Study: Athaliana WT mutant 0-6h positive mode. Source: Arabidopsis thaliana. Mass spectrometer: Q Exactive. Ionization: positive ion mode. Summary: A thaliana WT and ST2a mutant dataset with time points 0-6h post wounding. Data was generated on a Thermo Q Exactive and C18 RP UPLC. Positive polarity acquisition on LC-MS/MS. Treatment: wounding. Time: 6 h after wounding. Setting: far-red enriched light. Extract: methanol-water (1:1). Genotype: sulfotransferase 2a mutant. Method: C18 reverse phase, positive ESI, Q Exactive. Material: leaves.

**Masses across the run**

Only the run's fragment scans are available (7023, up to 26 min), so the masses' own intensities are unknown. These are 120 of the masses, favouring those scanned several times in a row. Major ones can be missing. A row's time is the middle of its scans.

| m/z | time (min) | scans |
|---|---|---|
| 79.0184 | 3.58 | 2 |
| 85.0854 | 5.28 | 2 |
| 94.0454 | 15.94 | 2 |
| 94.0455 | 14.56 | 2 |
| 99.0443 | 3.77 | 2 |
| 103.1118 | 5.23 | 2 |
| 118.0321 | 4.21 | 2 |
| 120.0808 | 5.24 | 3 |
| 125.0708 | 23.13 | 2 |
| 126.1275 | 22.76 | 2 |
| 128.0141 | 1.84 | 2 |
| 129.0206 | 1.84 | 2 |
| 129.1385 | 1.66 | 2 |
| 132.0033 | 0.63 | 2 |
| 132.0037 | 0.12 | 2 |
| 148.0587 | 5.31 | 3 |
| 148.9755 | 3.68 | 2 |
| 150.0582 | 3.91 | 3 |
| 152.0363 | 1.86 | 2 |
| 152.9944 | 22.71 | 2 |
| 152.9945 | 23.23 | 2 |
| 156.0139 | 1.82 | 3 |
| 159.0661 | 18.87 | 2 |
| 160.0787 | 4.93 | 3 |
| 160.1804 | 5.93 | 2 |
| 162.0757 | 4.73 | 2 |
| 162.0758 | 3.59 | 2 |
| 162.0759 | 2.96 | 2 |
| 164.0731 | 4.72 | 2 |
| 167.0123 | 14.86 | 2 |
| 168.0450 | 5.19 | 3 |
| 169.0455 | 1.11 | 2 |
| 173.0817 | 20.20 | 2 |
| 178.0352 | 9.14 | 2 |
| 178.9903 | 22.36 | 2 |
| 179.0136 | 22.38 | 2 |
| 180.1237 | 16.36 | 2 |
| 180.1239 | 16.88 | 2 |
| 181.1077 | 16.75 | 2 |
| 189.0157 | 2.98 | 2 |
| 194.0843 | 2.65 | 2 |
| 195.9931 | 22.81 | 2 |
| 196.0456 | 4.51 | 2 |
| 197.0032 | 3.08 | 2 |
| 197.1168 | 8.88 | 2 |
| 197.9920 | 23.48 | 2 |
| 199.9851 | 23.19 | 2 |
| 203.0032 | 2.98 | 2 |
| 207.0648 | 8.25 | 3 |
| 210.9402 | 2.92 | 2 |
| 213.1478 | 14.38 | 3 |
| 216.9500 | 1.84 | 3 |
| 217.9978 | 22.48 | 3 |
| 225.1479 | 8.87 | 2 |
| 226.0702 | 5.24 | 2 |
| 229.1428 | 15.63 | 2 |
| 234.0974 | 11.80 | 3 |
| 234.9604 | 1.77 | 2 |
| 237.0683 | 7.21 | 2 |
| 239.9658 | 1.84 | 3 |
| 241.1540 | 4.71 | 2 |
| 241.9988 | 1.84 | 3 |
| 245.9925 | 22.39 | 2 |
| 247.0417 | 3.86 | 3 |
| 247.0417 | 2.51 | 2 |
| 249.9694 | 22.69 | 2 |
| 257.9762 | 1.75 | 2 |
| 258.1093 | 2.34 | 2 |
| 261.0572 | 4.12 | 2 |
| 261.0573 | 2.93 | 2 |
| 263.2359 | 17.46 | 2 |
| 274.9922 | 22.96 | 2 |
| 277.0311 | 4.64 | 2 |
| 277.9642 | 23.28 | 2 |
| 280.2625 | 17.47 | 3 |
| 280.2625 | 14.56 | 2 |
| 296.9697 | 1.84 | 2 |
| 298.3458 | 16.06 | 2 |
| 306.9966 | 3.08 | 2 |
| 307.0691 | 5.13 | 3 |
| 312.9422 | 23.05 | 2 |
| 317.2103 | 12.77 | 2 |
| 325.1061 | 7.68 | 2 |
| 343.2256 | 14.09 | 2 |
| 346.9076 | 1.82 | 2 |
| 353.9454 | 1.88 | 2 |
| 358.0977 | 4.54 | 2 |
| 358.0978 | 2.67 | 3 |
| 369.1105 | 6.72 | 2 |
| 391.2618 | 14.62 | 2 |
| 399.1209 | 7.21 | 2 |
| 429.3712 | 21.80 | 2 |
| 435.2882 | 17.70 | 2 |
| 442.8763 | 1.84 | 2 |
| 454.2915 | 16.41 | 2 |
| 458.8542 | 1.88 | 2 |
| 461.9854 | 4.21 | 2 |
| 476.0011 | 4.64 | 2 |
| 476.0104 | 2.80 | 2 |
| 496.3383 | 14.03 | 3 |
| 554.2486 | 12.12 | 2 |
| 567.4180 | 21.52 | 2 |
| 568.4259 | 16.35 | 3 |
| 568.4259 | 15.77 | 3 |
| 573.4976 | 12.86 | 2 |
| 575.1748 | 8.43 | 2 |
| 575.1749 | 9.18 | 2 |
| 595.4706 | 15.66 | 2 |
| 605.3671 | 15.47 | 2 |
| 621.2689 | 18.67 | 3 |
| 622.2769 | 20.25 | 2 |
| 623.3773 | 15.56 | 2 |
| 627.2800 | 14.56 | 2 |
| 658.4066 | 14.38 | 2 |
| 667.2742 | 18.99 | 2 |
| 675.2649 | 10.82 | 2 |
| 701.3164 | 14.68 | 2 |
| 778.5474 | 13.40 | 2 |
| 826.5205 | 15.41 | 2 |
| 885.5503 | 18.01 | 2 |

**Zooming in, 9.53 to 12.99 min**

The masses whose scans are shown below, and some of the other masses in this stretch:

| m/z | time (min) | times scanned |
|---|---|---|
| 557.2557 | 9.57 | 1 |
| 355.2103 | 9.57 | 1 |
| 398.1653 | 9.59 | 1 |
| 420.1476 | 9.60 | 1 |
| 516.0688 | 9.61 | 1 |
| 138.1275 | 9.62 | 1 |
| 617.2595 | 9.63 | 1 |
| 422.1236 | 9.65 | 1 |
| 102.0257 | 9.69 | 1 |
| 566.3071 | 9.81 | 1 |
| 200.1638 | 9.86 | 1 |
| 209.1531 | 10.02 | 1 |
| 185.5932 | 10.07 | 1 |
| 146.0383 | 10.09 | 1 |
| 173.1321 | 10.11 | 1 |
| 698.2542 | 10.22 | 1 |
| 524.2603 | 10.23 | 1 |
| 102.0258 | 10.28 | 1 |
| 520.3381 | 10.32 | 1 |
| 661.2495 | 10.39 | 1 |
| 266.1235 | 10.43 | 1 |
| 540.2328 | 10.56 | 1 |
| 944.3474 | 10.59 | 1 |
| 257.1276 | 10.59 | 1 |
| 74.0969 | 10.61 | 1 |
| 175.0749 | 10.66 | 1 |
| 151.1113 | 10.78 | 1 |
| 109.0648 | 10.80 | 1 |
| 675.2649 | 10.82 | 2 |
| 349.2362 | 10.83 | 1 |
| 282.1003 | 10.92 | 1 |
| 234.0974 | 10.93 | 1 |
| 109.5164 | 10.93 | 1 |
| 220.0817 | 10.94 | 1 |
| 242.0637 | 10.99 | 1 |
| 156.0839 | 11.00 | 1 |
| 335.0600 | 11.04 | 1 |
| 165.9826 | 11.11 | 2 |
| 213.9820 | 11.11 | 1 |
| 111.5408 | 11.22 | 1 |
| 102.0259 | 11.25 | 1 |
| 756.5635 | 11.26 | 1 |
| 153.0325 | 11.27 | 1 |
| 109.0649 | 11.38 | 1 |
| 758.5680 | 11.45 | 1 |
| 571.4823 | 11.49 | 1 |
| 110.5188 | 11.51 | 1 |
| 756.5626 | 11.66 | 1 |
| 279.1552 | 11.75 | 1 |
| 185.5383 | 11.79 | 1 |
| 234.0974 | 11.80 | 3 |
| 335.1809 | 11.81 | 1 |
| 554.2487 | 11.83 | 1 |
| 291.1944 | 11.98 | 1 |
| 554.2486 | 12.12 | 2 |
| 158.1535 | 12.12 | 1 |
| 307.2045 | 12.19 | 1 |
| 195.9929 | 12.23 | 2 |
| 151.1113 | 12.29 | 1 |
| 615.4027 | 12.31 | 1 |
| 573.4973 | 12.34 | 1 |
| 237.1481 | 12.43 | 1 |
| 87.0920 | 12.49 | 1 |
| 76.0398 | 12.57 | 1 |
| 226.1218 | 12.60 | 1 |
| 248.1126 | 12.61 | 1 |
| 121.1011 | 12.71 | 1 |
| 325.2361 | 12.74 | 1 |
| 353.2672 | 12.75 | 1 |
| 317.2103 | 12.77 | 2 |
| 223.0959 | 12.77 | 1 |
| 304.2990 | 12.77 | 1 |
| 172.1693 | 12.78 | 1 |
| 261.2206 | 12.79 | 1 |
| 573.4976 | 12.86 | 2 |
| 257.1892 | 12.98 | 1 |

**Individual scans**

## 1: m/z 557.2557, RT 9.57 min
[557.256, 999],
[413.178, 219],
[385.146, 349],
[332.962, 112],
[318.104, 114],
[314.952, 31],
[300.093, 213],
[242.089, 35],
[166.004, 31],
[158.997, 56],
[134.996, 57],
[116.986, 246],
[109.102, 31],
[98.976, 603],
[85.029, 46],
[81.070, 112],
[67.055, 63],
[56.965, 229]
Low-mass fragments fit 109.102 C8H13+, 85.029 C4H5O2+, 81.070 C6H9+, 67.055 C5H7+.

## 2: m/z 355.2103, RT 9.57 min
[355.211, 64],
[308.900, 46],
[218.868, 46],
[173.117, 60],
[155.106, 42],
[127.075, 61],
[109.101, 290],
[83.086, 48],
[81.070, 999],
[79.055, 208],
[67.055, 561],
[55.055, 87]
Tentative formulas, best first: C19H31O6+, score 0.78. If C19H31O6+: fragments: 173.117 C9H17O3+, 155.106 C9H15O2+, 127.075 C7H11O2+, 109.101 C8H13+, 83.086 C6H11+, 81.070 C6H9+, 79.055 C6H7+, 67.055 C5H7+, 55.055 C4H7+.

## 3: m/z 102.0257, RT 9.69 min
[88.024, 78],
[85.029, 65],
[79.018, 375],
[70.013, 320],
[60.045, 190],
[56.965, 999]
Not annotated.

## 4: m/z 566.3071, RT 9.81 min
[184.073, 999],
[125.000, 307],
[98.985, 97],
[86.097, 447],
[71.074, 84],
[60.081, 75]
Tentative formulas, best first: C26H49NO10P+, score 0.48; C31H45NNaO7+, score 0.30. Low-mass fragments fit 86.097 C5H12N+, 60.081 C3H10N+.

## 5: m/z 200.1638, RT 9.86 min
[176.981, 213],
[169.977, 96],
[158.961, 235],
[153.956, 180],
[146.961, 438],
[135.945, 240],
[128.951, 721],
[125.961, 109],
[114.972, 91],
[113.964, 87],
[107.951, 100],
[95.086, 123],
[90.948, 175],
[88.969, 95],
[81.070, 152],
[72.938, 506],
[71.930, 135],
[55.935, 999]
Best ion formula, uncertain: C11H22NO2+. This spectrum alone may not be enough to confirm it. Much of the strong signal is not assigned to this ion.

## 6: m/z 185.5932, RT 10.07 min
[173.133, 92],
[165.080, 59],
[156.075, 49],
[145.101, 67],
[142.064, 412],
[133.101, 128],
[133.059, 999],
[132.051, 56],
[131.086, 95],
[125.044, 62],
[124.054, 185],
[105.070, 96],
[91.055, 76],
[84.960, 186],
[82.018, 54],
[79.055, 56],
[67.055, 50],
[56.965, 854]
No annotation.

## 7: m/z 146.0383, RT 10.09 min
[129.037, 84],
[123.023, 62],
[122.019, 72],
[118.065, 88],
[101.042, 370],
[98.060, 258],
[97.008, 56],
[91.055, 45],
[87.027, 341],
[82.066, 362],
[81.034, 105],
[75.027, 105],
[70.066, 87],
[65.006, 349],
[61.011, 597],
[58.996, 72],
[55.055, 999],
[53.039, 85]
Low-mass fragments fit 98.060 C5H8NO+, 82.066 C5H8N+, 81.034 C5H5O+, 70.066 C4H8N+, 55.055 C4H7+, 53.039 C4H5+.

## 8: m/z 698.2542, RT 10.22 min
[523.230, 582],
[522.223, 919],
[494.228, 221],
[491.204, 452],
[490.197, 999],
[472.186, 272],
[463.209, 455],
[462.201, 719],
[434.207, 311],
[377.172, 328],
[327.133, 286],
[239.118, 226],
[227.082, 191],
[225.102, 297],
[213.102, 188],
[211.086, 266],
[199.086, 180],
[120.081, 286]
Tentative formulas, best first: C34H40N3O13+, score 0.10. Losses from the precursor: C6H8O6 to 522.223. Low-mass fragments fit 120.081 C8H10N+. Possible markers: 120.081 (phenylalanine immonium).

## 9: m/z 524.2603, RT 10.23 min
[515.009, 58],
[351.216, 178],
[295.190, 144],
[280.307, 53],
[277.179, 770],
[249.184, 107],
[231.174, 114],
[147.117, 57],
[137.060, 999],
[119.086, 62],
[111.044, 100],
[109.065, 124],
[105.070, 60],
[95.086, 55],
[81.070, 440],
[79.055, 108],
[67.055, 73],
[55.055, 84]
Tentative formulas, best first: C28H39NNaO7+, score 0.17. Low-mass fragments fit 147.117 C11H15+, 119.086 C9H11+, 111.044 C6H7O2+, 109.065 C7H9O+, 105.070 C8H9+, 95.086 C7H11+, 81.070 C6H9+, 79.055 C6H7+, 67.055 C5H7+, 55.055 C4H7+.

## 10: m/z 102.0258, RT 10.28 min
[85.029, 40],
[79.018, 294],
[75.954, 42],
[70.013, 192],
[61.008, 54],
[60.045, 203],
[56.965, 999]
No annotation.

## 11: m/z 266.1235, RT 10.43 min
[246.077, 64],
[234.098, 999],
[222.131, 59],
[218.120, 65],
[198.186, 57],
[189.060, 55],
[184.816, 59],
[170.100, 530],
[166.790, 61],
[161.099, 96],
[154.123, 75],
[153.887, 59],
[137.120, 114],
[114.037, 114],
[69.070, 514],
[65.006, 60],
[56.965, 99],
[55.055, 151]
Best ion formula, uncertain: C11H24NO2S2+.
Chance of each structure for C11H23NO2S2 [M+H]+:
COC(=S)NCCCCCCCC[S+](C)[O-] (in silico): 0.15
other: 0.85
Peak formulas, by exact mass:
55.055 C4H7+
65.006 CH5OS+
69.070 C5H9+
114.037 C5H8NS+
154.123 C9H16NO+
161.099 C8H17OS+
170.100 C9H16NS+
234.098 C10H20NOS2+

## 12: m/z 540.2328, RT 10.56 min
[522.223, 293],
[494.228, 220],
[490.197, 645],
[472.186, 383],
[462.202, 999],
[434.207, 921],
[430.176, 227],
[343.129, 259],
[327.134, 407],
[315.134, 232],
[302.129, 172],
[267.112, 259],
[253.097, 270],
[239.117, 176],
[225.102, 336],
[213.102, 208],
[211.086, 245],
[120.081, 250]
Ion C28H34N3O8+, likely [M+H]+ of C28H33N3O8; structure open.
Peak formulas, by exact mass:
120.081 C8H10N+
211.086 C13H11N2O+
213.102 C13H13N2O+
225.102 C14H13N2O+
239.117 C15H15N2O+
253.097 C15H13N2O2+
267.112 C16H15N2O2+
302.129 C19H16N3O+
315.134 C17H19N2O4+
327.134 C18H19N2O4+
343.129 C18H19N2O5+
430.176 C25H24N3O4+
434.207 C25H28N3O4+
462.202 C26H28N3O5+
472.186 C27H26N3O5+
490.197 C27H28N3O6+
494.228 C27H32N3O6+
522.223 C28H32N3O7+

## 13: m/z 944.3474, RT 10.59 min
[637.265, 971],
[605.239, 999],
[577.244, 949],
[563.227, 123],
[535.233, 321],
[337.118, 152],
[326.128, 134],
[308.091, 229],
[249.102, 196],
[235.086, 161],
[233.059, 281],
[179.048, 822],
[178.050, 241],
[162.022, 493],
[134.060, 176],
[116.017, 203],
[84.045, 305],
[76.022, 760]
Low-mass fragments fit 84.045 C4H6NO+. Possible markers: 84.045 (glutamate or glutamine fragment).

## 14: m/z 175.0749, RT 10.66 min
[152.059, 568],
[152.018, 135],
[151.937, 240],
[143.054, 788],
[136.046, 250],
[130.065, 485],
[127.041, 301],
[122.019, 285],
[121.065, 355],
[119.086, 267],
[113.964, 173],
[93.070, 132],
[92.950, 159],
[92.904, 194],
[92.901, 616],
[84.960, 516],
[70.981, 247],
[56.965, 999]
Best ion formula, uncertain: C11H11O2+. This spectrum alone may not be enough to confirm it. Much of the strong signal is not assigned to this ion.

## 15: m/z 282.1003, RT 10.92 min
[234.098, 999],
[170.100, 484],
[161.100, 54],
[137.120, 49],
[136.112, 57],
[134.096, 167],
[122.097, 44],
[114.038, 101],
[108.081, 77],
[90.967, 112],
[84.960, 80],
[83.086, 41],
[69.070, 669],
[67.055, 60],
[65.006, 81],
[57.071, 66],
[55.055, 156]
Ion C11H24NOS3+, likely [M+H]+ of C11H23NOS3; structure open.
Chance of each structure for C11H23NOS3 [M+H]+:
CSC(=S)NCCCCCCCC[S+](C)[O-] (in silico): 0.16
other: 0.84
Peak formulas, by exact mass:
55.055 C4H7+
57.071 C4H9+
65.006 CH5OS+
67.055 C5H7+
69.070 C5H9+
83.086 C6H11+
90.967 C2H3S2+
108.081 C7H10N+
114.038 C5H8NS+
122.097 C8H12N+
134.096 C9H12N+
136.112 C9H14N+
161.100 C8H17OS+
170.100 C9H16NS+
234.098 C10H20NOS2+

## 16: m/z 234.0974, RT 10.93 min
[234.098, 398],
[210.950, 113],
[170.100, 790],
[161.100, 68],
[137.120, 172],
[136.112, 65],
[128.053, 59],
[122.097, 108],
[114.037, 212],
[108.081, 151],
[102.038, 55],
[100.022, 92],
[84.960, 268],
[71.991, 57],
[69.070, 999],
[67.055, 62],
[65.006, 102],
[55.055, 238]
Best ion formula, uncertain: C10H20NOS2+.
Peak formulas, by exact mass:
55.055 C4H7+
65.006 CH5OS+
67.055 C5H7+
69.070 C5H9+
71.991 C2H2NS+
100.022 C4H6NS+
102.038 C4H8NS+
108.081 C7H10N+
114.037 C5H8NS+
122.097 C8H12N+
128.053 C6H10NS+
136.112 C9H14N+
161.100 C8H17OS+
170.100 C9H16NS+
234.098 precursor

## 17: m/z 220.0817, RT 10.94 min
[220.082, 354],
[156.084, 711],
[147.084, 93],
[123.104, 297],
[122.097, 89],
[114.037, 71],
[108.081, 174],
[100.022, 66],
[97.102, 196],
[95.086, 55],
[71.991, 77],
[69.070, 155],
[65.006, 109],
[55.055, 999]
Neutral formula C9H17NOS2 ([M+H]+); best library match 7-Methylsulfinylheptyl isothiocyanate, SMILES CS(=O)CCCCCCCN=C=S.
Peak formulas, by exact mass:
55.055 C4H7+
65.006 CH5OS+
69.070 C5H9+
71.991 C2H2NS+
95.086 C7H11+
97.102 C7H13+
100.022 C4H6NS+
108.081 C7H10N+
114.037 C5H8NS+
122.097 C8H12N+
147.084 C7H15OS+
156.084 C8H14NS+
220.082 precursor

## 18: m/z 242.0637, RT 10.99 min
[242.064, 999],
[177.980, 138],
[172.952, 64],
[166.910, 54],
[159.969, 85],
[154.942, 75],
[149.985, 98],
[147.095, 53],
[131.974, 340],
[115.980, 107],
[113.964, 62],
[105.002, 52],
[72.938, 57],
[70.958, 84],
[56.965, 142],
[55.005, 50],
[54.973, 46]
Comes out with scan 17, and together they fit one molecule, C9H17NOS2, as [M+H]+ there and [M+Na]+ here. That would make the ion C9H17NNaOS2+.

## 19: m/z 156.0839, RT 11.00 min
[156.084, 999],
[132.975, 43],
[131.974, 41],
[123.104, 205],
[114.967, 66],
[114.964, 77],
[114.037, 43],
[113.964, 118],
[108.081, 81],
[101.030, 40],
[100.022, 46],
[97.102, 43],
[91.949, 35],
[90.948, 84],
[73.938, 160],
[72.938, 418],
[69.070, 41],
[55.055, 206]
Best ion formula, uncertain: C8H14NS+. May be an in-source fragment.

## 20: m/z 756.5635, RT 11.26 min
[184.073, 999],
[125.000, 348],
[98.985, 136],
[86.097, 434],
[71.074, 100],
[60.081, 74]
Low-mass fragments fit 86.097 C5H12N+, 60.081 C3H10N+.

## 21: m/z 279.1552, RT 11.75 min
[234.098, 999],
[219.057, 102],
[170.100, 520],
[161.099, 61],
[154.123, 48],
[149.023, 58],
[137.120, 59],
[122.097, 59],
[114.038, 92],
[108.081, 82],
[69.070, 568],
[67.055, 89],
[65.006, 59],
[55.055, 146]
Tentative formulas, best first: C12H27N2OS2+, score 0.32. Losses from the precursor: C2H7N to 234.098. Low-mass fragments fit 69.070 C5H9+, 67.055 C5H7+, 55.055 C4H7+.

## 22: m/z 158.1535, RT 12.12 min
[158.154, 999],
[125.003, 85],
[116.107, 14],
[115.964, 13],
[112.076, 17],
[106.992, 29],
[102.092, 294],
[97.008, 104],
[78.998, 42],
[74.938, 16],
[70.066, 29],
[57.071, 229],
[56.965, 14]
Ion C9H20NO+, likely [M+H]+ of C9H19NO; structure open.
Peak formulas, by exact mass:
57.071 C4H9+
70.066 C4H8N+
102.092 C5H12NO+
116.107 C6H14NO+
158.154 precursor

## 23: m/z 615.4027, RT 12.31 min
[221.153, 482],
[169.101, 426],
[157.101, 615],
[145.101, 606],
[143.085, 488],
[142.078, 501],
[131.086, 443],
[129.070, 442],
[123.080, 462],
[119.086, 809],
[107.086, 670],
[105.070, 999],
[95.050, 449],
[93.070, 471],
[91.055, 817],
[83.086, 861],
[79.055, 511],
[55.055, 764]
Best ion formula, uncertain: C40H55O5+.
Peak formulas, by exact mass:
55.055 C4H7+
79.055 C6H7+
83.086 C6H11+
91.055 C7H7+
93.070 C7H9+
95.050 C6H7O+
105.070 C8H9+
107.086 C8H11+
119.086 C9H11+
123.080 C8H11O+
129.070 C10H9+
131.086 C10H11+
142.078 C11H10+•
143.085 C11H11+
145.101 C11H13+
157.101 C12H13+
169.101 C13H13+
221.153 C14H21O2+

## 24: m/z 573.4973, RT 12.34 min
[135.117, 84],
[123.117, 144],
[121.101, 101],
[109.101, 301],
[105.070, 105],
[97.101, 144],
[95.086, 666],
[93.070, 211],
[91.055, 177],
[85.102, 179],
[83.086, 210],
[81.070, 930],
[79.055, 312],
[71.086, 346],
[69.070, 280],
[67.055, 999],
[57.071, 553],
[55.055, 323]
Low-mass fragments fit 135.117 C10H15+, 123.117 C9H15+, 121.101 C9H13+, 109.101 C8H13+, 105.070 C8H9+, 97.101 C7H13+, 95.086 C7H11+, 93.070 C7H9+, 91.055 C7H7+, 85.102 C6H13+, 83.086 C6H11+, 81.070 C6H9+, 79.055 C6H7+, 71.086 C5H11+, 69.070 C5H9+, 67.055 C5H7+, 57.071 C4H9+, 55.055 C4H7+. Possible markers: 91.055 (benzyl or tropylium).

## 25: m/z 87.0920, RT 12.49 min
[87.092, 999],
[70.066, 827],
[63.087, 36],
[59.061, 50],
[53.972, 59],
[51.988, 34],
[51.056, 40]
Tentative formulas, best first: C4H11N2+, score 0.79. The first would be C4H10N2 as [M+H]+. If C4H11N2+: fragments: 70.066 C4H8N+, 59.061 C2H7N2+. Losses from the precursor: NH3 to 70.066.

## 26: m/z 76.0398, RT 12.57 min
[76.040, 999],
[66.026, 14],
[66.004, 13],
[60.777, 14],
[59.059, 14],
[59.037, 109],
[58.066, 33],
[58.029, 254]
Best ion formula, uncertain: C2H6NO2+.
Chance of each structure for C2H5NO2 [M+H]+:
N,N-dihydroxyethenamine, C=CN(O)O: 0.11
Glycine, NCC(=O)O: 0.08
Nitroethane, CC[N+](=O)[O-]: 0.06
2-hydroxyacetamide, NC(=O)CO: 0.05
Acetohydroxamic acid, CC(=O)NO: 0.04
other: 0.66
Peak formulas, by exact mass:
58.029 C2H4NO+
76.040 precursor

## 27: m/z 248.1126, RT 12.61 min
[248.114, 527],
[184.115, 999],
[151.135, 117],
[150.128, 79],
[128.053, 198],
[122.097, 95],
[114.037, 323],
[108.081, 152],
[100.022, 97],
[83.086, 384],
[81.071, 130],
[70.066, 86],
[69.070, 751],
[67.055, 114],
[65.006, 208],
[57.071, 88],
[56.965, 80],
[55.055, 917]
Tentatively 1-isothiocyanato-9-(methylsulfinyl)nonane, C[S+]([O-])CCCCCCCCCN=C=S or a related isomer (C11H21NOS2, [M+H]+).
Chance of each structure for C11H21NOS2 [M+H]+:
1-isothiocyanato-9-(methylsulfinyl)nonane, C[S+]([O-])CCCCCCCCCN=C=S: 0.42
other: 0.58
Peak formulas, by exact mass:
55.055 C4H7+
57.071 C4H9+
65.006 CH5OS+
67.055 C5H7+
69.070 C5H9+
70.066 C4H8N+
81.071 C6H9+
83.086 C6H11+
100.022 C4H6NS+
108.081 C7H10N+
114.037 C5H8NS+
122.097 C8H12N+
128.053 C6H10NS+
150.128 C10H16N+
184.115 C10H18NS+
248.114 precursor

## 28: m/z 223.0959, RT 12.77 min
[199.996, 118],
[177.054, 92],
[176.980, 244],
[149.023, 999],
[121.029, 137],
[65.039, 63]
[M+H]+ of C12H14O4; best candidate, uncertain: Diethyl phthalate, CCOC(=O)c1ccccc1C(=O)OCC.
Chance of each structure for C12H14O4 [M+H]+:
Diethyl phthalate, CCOC(=O)c1ccccc1C(=O)OCC: 0.67
other: 0.33
Peak formulas, by exact mass:
65.039 C5H5+
121.029 C7H5O2+
149.023 C8H5O3+
177.054 C10H9O3+

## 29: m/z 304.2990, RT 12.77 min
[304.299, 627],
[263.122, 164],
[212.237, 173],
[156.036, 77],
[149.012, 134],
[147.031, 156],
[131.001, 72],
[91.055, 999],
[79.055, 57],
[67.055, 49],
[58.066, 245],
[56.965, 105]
[M]+ of C21H38N; probably Benzododecinium, CCCCCCCCCCCC[N+](C)(C)Cc1ccccc1 or a near isomer.
Chance of each structure for C21H38N [M]+:
Benzododecinium, CCCCCCCCCCCC[N+](C)(C)Cc1ccccc1: 0.45
other: 0.55
Peak formulas, by exact mass:
58.066 C3H8N+
67.055 C5H7+
79.055 C6H7+
91.055 C7H7+
212.237 C14H30N+
304.299 precursor

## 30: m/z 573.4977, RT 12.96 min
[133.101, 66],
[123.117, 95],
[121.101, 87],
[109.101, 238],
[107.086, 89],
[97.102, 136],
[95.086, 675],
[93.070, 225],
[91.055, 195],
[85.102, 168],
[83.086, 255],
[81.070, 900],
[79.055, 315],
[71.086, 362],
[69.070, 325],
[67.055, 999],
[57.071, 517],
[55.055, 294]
Low-mass fragments fit 133.101 C10H13+, 123.117 C9H15+, 121.101 C9H13+, 109.101 C8H13+, 107.086 C8H11+, 97.102 C7H13+, 95.086 C7H11+, 93.070 C7H9+, 91.055 C7H7+, 85.102 C6H13+, 83.086 C6H11+, 81.070 C6H9+, 79.055 C6H7+, 71.086 C5H11+, 69.070 C5H9+, 67.055 C5H7+, 57.071 C4H9+, 55.055 C4H7+. Possible markers: 91.055 (benzyl or tropylium).

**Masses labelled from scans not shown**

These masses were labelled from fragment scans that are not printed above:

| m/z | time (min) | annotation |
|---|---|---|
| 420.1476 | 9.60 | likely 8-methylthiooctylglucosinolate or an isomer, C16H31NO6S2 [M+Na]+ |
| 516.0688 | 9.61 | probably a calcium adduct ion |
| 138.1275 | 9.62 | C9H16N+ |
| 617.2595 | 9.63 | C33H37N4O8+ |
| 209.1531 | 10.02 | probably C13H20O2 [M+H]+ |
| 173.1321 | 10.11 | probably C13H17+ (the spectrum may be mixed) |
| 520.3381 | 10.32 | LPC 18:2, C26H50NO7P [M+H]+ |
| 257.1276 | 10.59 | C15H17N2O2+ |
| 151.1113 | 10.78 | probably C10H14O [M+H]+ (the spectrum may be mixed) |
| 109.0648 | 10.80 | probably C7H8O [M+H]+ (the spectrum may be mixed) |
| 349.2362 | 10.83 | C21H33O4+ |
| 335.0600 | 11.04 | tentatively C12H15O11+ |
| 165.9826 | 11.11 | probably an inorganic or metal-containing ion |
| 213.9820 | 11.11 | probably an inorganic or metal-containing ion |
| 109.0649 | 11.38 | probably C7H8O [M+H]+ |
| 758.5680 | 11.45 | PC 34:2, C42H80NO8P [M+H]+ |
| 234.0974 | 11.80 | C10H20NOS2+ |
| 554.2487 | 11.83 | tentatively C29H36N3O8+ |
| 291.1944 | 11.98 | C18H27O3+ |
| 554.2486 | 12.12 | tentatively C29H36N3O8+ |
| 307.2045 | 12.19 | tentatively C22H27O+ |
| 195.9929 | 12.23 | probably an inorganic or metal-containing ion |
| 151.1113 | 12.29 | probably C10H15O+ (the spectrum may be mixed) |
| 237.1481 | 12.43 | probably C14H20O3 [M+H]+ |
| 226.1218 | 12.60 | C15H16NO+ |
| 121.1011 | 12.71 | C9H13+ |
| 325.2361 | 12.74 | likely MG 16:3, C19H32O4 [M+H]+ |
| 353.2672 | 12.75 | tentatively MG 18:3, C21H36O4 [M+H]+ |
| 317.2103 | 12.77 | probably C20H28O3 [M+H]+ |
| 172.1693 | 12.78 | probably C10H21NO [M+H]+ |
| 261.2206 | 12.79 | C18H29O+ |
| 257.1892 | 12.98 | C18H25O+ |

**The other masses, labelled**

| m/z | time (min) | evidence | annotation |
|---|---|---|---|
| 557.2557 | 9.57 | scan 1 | unknown |
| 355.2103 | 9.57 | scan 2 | unknown |
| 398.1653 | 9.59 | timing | probably [M+H]+ of the molecule that gives 420.1476 (likely 8-methylthiooctylglucosinolate or an isomer) |
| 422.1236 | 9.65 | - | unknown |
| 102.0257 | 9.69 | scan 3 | unknown |
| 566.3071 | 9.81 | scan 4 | unknown |
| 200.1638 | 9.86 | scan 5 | tentatively C11H22NO2+ (the spectrum may be mixed) |
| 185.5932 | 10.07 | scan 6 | unknown |
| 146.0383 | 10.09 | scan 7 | unknown |
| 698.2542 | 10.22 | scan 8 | unknown |
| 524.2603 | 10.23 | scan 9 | unknown |
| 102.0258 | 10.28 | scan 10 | unknown |
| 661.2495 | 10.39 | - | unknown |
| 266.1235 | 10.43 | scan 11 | tentatively C11H24NO2S2+ |
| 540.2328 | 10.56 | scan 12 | probably C28H33N3O8 [M+H]+ |
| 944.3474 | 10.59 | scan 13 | unknown |
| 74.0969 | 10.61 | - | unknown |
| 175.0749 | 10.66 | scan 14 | tentatively C11H11O2+ (the spectrum may be mixed) |
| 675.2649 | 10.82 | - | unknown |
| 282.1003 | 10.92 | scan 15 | probably C11H23NOS3 [M+H]+ |
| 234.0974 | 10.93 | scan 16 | tentatively C10H20NOS2+ |
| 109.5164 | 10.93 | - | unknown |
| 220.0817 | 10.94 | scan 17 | putatively 7-Methylsulfinylheptyl isothiocyanate, C9H17NOS2 [M+H]+ |
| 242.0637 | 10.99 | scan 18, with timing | probably [M+Na]+ of the molecule that gives 220.0817 (putatively 7-Methylsulfinylheptyl isothiocyanate) |
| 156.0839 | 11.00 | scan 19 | tentatively C8H14NS+ |
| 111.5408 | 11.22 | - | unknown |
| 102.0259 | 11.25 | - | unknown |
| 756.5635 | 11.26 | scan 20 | unknown |
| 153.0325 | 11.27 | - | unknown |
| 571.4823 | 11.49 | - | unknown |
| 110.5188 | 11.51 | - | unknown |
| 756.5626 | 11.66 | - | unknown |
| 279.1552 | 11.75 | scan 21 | unknown |
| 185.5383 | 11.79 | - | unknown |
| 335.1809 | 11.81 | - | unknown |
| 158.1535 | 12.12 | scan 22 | probably C9H19NO [M+H]+ |
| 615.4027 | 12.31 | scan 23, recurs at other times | tentatively C40H55O5+ (perhaps background, or a peak's tail) |
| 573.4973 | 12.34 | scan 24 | unknown |
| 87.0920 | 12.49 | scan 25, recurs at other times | unknown (perhaps background, or a peak's tail) |
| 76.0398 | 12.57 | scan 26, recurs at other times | tentatively C2H6NO2+ (perhaps background, or a peak's tail) |
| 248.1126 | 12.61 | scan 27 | tentatively 1-isothiocyanato-9-(methylsulfinyl)nonane or an isomer, C11H21NOS2 [M+H]+ |
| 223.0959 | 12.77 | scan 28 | tentatively Diethyl phthalate, C12H14O4 [M+H]+, usually a lab contaminant |
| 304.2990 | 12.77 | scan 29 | likely Benzododecinium or an isomer, C21H38N [M]+, usually a lab contaminant |
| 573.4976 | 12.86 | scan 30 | unknown |

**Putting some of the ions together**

- At 9.60 min, 2 masses probably come from one molecule, likely 8-methylthiooctylglucosinolate or an isomer (C16H31NO6S2): 420.1476 [M+Na]+ and 398.1653 [M+H]+.
- At 10.94 min, 2 masses probably come from one molecule, putatively 7-Methylsulfinylheptyl isothiocyanate (C9H17NOS2): 220.0817 [M+H]+ and 242.0637 [M+Na]+.